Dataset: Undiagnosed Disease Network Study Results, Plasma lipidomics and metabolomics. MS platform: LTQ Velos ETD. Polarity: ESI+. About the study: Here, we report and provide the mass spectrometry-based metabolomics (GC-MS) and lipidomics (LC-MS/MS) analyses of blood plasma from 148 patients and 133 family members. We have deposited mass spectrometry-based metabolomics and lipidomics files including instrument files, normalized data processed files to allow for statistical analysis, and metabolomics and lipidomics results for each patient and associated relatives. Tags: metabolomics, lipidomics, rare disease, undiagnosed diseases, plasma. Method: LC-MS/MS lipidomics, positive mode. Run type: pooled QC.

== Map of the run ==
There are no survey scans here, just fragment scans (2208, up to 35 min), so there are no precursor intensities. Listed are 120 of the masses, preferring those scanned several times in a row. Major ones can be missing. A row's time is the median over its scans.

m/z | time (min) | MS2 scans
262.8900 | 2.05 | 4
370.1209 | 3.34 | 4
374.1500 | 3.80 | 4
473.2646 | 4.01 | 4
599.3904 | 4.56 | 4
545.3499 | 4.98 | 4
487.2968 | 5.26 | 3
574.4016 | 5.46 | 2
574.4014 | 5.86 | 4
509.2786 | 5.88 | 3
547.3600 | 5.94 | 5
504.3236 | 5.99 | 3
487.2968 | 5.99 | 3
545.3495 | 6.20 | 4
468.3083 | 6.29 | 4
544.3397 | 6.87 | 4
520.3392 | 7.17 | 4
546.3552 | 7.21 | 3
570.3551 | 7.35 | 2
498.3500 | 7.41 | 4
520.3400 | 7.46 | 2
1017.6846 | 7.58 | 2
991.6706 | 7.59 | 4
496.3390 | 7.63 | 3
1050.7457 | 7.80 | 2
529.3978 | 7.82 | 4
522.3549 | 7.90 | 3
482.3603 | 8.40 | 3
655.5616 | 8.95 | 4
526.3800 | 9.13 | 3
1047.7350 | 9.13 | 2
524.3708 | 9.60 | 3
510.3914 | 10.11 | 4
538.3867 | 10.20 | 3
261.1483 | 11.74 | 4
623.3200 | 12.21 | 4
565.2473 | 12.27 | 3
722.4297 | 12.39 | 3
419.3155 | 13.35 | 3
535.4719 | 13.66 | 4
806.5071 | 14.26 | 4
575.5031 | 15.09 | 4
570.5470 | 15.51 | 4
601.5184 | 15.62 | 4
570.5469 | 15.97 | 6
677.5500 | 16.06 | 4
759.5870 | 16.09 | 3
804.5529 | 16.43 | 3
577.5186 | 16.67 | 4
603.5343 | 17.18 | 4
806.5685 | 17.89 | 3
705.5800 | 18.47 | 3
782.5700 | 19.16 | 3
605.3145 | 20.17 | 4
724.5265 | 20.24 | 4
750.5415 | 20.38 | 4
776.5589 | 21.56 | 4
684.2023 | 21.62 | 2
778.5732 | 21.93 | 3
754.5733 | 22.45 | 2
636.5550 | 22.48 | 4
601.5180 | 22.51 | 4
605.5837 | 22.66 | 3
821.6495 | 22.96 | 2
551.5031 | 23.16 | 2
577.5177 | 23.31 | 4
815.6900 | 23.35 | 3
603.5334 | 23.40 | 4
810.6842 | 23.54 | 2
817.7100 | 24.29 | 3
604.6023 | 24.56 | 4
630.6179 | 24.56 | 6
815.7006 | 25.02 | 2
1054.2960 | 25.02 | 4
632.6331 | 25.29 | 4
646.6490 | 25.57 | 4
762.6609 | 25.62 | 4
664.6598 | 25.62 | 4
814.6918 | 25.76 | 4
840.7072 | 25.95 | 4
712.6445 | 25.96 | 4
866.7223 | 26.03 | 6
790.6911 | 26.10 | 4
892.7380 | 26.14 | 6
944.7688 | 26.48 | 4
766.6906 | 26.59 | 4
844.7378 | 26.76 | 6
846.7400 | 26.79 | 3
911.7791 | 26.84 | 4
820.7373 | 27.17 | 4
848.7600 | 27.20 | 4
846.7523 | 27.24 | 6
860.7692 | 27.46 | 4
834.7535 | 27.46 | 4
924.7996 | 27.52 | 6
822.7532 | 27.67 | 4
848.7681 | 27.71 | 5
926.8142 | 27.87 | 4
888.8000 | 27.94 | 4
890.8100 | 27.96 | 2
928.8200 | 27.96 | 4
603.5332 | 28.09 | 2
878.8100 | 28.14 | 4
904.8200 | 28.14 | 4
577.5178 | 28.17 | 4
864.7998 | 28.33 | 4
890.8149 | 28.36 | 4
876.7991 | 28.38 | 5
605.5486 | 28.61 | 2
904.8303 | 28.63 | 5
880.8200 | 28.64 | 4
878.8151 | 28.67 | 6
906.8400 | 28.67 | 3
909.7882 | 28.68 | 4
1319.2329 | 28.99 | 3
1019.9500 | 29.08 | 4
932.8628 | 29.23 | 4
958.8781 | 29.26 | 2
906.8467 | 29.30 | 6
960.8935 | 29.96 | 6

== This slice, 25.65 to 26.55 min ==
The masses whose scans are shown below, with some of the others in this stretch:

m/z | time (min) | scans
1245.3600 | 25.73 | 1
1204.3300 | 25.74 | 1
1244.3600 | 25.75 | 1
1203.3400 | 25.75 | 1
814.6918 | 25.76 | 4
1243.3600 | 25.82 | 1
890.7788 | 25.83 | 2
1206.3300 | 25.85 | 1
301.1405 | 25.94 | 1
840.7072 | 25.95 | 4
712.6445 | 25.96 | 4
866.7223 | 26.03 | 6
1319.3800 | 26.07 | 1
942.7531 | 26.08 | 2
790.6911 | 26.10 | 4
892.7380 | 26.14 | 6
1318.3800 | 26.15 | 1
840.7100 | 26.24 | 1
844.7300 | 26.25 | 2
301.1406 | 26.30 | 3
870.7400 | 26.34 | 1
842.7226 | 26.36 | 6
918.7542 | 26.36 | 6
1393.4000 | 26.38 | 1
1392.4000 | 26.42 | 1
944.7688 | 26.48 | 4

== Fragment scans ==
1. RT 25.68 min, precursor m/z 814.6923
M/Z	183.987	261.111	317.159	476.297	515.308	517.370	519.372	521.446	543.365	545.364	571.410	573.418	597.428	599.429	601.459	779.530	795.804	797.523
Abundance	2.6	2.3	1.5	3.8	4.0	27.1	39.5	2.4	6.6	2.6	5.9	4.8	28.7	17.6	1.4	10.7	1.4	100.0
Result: Ion formula probably C51H92NO6+. Much of the strong signal is not assigned to this ion.

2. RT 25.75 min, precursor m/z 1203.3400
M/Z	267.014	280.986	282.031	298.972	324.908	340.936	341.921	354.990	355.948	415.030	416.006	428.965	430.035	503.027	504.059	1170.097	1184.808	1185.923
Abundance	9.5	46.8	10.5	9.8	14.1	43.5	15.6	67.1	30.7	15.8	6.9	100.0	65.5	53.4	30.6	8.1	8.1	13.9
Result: Likely siloxane background ion. A better scan would help confirm this.

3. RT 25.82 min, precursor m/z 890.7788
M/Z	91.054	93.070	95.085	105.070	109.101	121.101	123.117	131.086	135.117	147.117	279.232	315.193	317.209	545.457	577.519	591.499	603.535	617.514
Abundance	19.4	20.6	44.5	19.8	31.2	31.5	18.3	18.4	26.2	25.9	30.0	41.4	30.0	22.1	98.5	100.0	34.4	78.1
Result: Ion formula probably C55H104NO7+.

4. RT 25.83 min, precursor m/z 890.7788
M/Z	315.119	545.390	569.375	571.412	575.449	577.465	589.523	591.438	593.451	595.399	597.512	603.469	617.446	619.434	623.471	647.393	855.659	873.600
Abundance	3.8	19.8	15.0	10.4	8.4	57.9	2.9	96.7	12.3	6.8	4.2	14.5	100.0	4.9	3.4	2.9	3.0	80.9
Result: Ion formula probably C55H104NO7+. A better scan would help confirm this. Much of the strong signal is not assigned to this ion.

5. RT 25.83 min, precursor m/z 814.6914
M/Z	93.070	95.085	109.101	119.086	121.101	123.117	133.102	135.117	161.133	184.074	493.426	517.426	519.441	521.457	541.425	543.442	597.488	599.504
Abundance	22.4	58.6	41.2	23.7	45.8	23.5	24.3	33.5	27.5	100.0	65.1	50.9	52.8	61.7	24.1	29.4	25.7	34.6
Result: triacylglycerol; TG 48:5; C51H88O6; [M+NH4]+.

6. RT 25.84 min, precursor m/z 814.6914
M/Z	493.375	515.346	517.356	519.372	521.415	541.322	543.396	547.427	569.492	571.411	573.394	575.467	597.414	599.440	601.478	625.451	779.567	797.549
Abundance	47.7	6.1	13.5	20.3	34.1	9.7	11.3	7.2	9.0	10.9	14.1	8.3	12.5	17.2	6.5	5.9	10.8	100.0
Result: Fragment formulas: 575.467 C36H63O5+, 569.492 C38H65O3+. Ion formula probably C51H92NO6+. Much of the strong signal is not assigned to this ion.

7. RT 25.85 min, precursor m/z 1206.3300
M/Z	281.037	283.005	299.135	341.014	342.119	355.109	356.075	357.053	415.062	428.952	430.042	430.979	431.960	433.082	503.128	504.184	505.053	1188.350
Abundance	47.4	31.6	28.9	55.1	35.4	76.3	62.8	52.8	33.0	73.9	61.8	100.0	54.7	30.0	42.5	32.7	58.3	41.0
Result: Likely siloxane background ion. A better scan would help confirm this.

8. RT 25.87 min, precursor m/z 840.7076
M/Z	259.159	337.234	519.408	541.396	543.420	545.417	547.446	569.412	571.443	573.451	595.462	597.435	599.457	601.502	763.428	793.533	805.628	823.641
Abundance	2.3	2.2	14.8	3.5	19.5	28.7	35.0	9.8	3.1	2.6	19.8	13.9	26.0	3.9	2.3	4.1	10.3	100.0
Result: Ion formula probably C53H94NO6+. Much of the strong signal is not assigned to this ion.

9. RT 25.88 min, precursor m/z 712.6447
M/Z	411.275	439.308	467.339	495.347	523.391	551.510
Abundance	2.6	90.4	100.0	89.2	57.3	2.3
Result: Ion formula C43H86NO6+; adduct and structure open. A better scan would help confirm this. Much of the strong signal is not assigned to this ion.

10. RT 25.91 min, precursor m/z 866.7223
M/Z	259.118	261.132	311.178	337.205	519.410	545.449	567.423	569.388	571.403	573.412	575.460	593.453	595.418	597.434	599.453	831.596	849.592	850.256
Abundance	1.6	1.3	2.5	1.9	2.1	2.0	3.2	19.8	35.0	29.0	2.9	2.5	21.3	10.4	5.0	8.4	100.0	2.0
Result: Ion formula probably C55H96NO6+.

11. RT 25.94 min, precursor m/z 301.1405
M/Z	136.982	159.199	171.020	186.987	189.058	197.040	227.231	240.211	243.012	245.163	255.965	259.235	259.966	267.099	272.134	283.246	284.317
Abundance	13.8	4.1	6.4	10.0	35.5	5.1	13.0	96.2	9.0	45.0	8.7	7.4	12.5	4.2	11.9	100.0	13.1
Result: Ion formula probably C16H22NaO4+. A better scan would help confirm this. Much of the strong signal is not assigned to this ion.

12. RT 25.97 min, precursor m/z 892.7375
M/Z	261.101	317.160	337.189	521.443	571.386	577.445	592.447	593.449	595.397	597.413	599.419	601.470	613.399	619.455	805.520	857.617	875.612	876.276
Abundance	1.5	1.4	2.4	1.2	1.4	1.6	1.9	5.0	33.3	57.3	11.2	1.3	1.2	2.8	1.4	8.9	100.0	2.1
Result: Ion formula probably C57H98NO6+.

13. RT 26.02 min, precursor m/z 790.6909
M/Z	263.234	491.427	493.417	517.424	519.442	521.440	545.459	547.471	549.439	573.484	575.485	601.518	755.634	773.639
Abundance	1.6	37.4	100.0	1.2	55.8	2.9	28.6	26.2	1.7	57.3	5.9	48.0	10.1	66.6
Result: triacylglycerol; TG 46:3; C49H88O6; [M+NH4]+.

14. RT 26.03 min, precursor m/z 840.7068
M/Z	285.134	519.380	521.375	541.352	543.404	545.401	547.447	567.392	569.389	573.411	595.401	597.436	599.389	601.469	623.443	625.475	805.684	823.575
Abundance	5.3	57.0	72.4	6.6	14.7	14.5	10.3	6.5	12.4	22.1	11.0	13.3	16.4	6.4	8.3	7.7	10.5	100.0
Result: Ion formula probably C53H94NO6+. Much of the strong signal is not assigned to this ion.

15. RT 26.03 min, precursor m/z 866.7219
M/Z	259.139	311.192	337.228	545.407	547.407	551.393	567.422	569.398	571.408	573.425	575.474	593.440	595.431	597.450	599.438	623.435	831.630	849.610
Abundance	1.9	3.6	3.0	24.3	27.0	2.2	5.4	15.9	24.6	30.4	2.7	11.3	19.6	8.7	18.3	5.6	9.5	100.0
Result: Ion formula probably C55H96NO6+. Much of the strong signal is not assigned to this ion.

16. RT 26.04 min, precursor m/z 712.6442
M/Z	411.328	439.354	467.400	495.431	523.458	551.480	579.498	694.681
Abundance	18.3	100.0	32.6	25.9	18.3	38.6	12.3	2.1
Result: Ion formula C43H86NO6+; adduct and structure open. Much of the strong signal is not assigned to this ion.

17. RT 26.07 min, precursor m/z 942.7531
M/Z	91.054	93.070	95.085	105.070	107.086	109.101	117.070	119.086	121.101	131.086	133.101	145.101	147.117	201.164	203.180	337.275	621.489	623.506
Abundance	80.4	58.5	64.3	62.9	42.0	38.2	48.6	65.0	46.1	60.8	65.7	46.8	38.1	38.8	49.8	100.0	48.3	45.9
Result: Assigned ions: 337.275 C21H37O3+, 133.101 C10H13+, 119.086 C9H11+, 105.070 C8H9+, 95.085 C7H11+, 91.054 C7H7+. Lipid: TG 58:11 (C61H96O6, [M+NH4]+).

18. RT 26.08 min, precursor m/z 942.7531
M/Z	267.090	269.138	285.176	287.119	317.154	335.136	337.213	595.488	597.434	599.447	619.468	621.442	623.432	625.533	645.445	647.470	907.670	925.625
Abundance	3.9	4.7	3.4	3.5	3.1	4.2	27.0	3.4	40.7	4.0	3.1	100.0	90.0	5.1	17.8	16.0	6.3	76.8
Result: Fragment formulas: 625.533 C45H69O+, 623.432 C39H59O6+, 269.138 C14H21O5+. Ion formula probably C61H100NO6+.

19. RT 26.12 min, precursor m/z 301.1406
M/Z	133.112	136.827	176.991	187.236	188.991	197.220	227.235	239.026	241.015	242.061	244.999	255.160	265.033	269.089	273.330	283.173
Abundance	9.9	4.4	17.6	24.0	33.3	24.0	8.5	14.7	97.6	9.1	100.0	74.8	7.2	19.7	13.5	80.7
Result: Ion formula probably C16H22NaO4+. A better scan would help confirm this. Much of the strong signal is not assigned to this ion.

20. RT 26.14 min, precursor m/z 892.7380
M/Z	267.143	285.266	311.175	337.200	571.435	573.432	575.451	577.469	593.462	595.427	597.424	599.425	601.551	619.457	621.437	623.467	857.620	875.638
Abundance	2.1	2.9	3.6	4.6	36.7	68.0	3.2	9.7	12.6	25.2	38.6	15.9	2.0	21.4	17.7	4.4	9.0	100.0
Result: Fragment formulas: 623.467 C40H63O5+, 571.435 C36H59O5+. Ion formula probably C57H98NO6+. Much of the strong signal is not assigned to this ion.

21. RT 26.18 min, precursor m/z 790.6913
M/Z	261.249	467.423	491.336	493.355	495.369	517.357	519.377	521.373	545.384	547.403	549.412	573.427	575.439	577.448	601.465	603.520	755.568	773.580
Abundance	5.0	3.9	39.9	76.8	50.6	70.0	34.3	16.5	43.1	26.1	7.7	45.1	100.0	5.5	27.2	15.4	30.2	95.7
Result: Ion formula C49H92NO6+; adduct and structure open. A better scan would help confirm this. Much of the strong signal is not assigned to this ion.

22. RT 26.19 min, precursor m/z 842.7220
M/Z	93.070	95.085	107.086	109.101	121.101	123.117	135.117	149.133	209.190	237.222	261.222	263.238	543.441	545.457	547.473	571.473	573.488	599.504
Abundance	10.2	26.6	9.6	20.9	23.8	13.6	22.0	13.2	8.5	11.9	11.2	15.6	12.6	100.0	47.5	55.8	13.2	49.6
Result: Peaks explained: 599.504 C39H67O4+, 571.473 C37H63O4+, 545.457 C35H61O4+. Level 3: TG 50:5 | C53H92O6 | [M+NH4]+.

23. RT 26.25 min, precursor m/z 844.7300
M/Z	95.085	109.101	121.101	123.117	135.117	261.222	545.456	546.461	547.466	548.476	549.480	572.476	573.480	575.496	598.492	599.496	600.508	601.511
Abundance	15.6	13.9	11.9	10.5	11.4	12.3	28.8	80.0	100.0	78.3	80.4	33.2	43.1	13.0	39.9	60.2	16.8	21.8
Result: Ion formula probably C53H96NO6+. What was isolated is the M+2 isotope of that ion.

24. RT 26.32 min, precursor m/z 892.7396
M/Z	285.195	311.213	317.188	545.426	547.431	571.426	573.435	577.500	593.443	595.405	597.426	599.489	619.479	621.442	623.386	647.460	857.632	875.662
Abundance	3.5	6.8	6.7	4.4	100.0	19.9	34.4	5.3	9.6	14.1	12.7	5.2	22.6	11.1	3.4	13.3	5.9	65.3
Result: Ion formula C57H98NO6+; adduct and structure open. A better scan would help confirm this.

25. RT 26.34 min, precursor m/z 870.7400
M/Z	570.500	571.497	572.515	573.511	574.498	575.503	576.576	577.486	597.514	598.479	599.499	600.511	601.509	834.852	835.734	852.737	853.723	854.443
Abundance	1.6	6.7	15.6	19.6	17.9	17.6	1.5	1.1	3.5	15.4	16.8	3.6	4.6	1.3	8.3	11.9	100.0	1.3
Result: Ion formula probably C55H98NO6+. What was isolated is the M+2 isotope of that ion.

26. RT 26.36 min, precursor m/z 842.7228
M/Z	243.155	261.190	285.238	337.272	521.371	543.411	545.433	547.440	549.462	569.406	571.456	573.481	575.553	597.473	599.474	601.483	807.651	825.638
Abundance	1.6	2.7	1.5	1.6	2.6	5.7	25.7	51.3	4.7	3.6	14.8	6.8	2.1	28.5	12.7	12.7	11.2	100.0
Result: Ion formula C53H96NO6+; adduct and structure open. A better scan would help confirm this. Much of the strong signal is not assigned to this ion.

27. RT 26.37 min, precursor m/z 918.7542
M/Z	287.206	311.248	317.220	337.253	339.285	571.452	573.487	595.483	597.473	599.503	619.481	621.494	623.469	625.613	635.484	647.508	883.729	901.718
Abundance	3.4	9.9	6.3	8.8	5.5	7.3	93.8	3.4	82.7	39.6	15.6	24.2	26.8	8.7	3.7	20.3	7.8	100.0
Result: Ion formula C59H100NO6+; adduct and structure open. Likely class: Glycerolipids.

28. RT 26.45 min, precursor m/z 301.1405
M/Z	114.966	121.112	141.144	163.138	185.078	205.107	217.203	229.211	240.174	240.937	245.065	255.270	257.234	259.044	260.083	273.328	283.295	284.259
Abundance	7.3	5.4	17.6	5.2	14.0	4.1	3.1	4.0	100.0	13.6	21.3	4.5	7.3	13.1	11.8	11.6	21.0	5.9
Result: Ion formula C16H22NaO4+; adduct and structure open. This ion alone may not settle the call. Much of the strong signal is not assigned to this ion.

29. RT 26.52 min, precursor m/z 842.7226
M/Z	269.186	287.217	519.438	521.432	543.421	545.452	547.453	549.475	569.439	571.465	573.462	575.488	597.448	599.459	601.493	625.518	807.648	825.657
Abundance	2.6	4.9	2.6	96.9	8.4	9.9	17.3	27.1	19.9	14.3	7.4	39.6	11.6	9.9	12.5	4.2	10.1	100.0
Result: Ion formula probably C53H96NO6+. Much of the strong signal is not assigned to this ion.

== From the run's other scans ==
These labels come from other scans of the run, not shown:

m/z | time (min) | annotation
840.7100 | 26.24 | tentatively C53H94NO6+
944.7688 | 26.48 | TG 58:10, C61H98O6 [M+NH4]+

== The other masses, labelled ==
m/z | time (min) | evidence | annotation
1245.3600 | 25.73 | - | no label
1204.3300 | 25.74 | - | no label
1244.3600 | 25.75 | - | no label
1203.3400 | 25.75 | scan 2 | probably a siloxane background ion
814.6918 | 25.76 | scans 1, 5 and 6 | TG 48:5, C51H88O6 [M+NH4]+
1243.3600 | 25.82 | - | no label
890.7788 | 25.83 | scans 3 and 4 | tentatively C55H104NO7+
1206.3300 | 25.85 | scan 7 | probably a siloxane background ion
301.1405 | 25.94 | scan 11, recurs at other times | tentatively C16H22NaO4+ (the spectrum may be mixed) (perhaps background, or a peak's tail)
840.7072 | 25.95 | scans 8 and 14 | tentatively C53H94NO6+ (the spectrum may be mixed)
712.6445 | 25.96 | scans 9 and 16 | probably C43H86NO6+ (the spectrum may be mixed)
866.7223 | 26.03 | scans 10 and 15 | tentatively C55H96NO6+
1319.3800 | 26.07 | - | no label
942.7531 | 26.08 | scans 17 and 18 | TG 58:11, C61H96O6 [M+NH4]+
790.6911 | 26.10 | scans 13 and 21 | TG 46:3, C49H88O6 [M+NH4]+
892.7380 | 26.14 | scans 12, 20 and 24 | tentatively C57H98NO6+
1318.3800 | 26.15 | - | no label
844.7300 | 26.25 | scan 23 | perhaps an isotope peak of C53H96NO6+
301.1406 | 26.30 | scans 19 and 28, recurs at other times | tentatively C16H22NaO4+ (the spectrum may be mixed) (perhaps background, or a peak's tail)
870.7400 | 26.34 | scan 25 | perhaps an isotope peak of C55H98NO6+
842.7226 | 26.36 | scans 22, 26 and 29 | TG 50:5, C53H92O6 [M+NH4]+
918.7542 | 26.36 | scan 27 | C59H100NO6+
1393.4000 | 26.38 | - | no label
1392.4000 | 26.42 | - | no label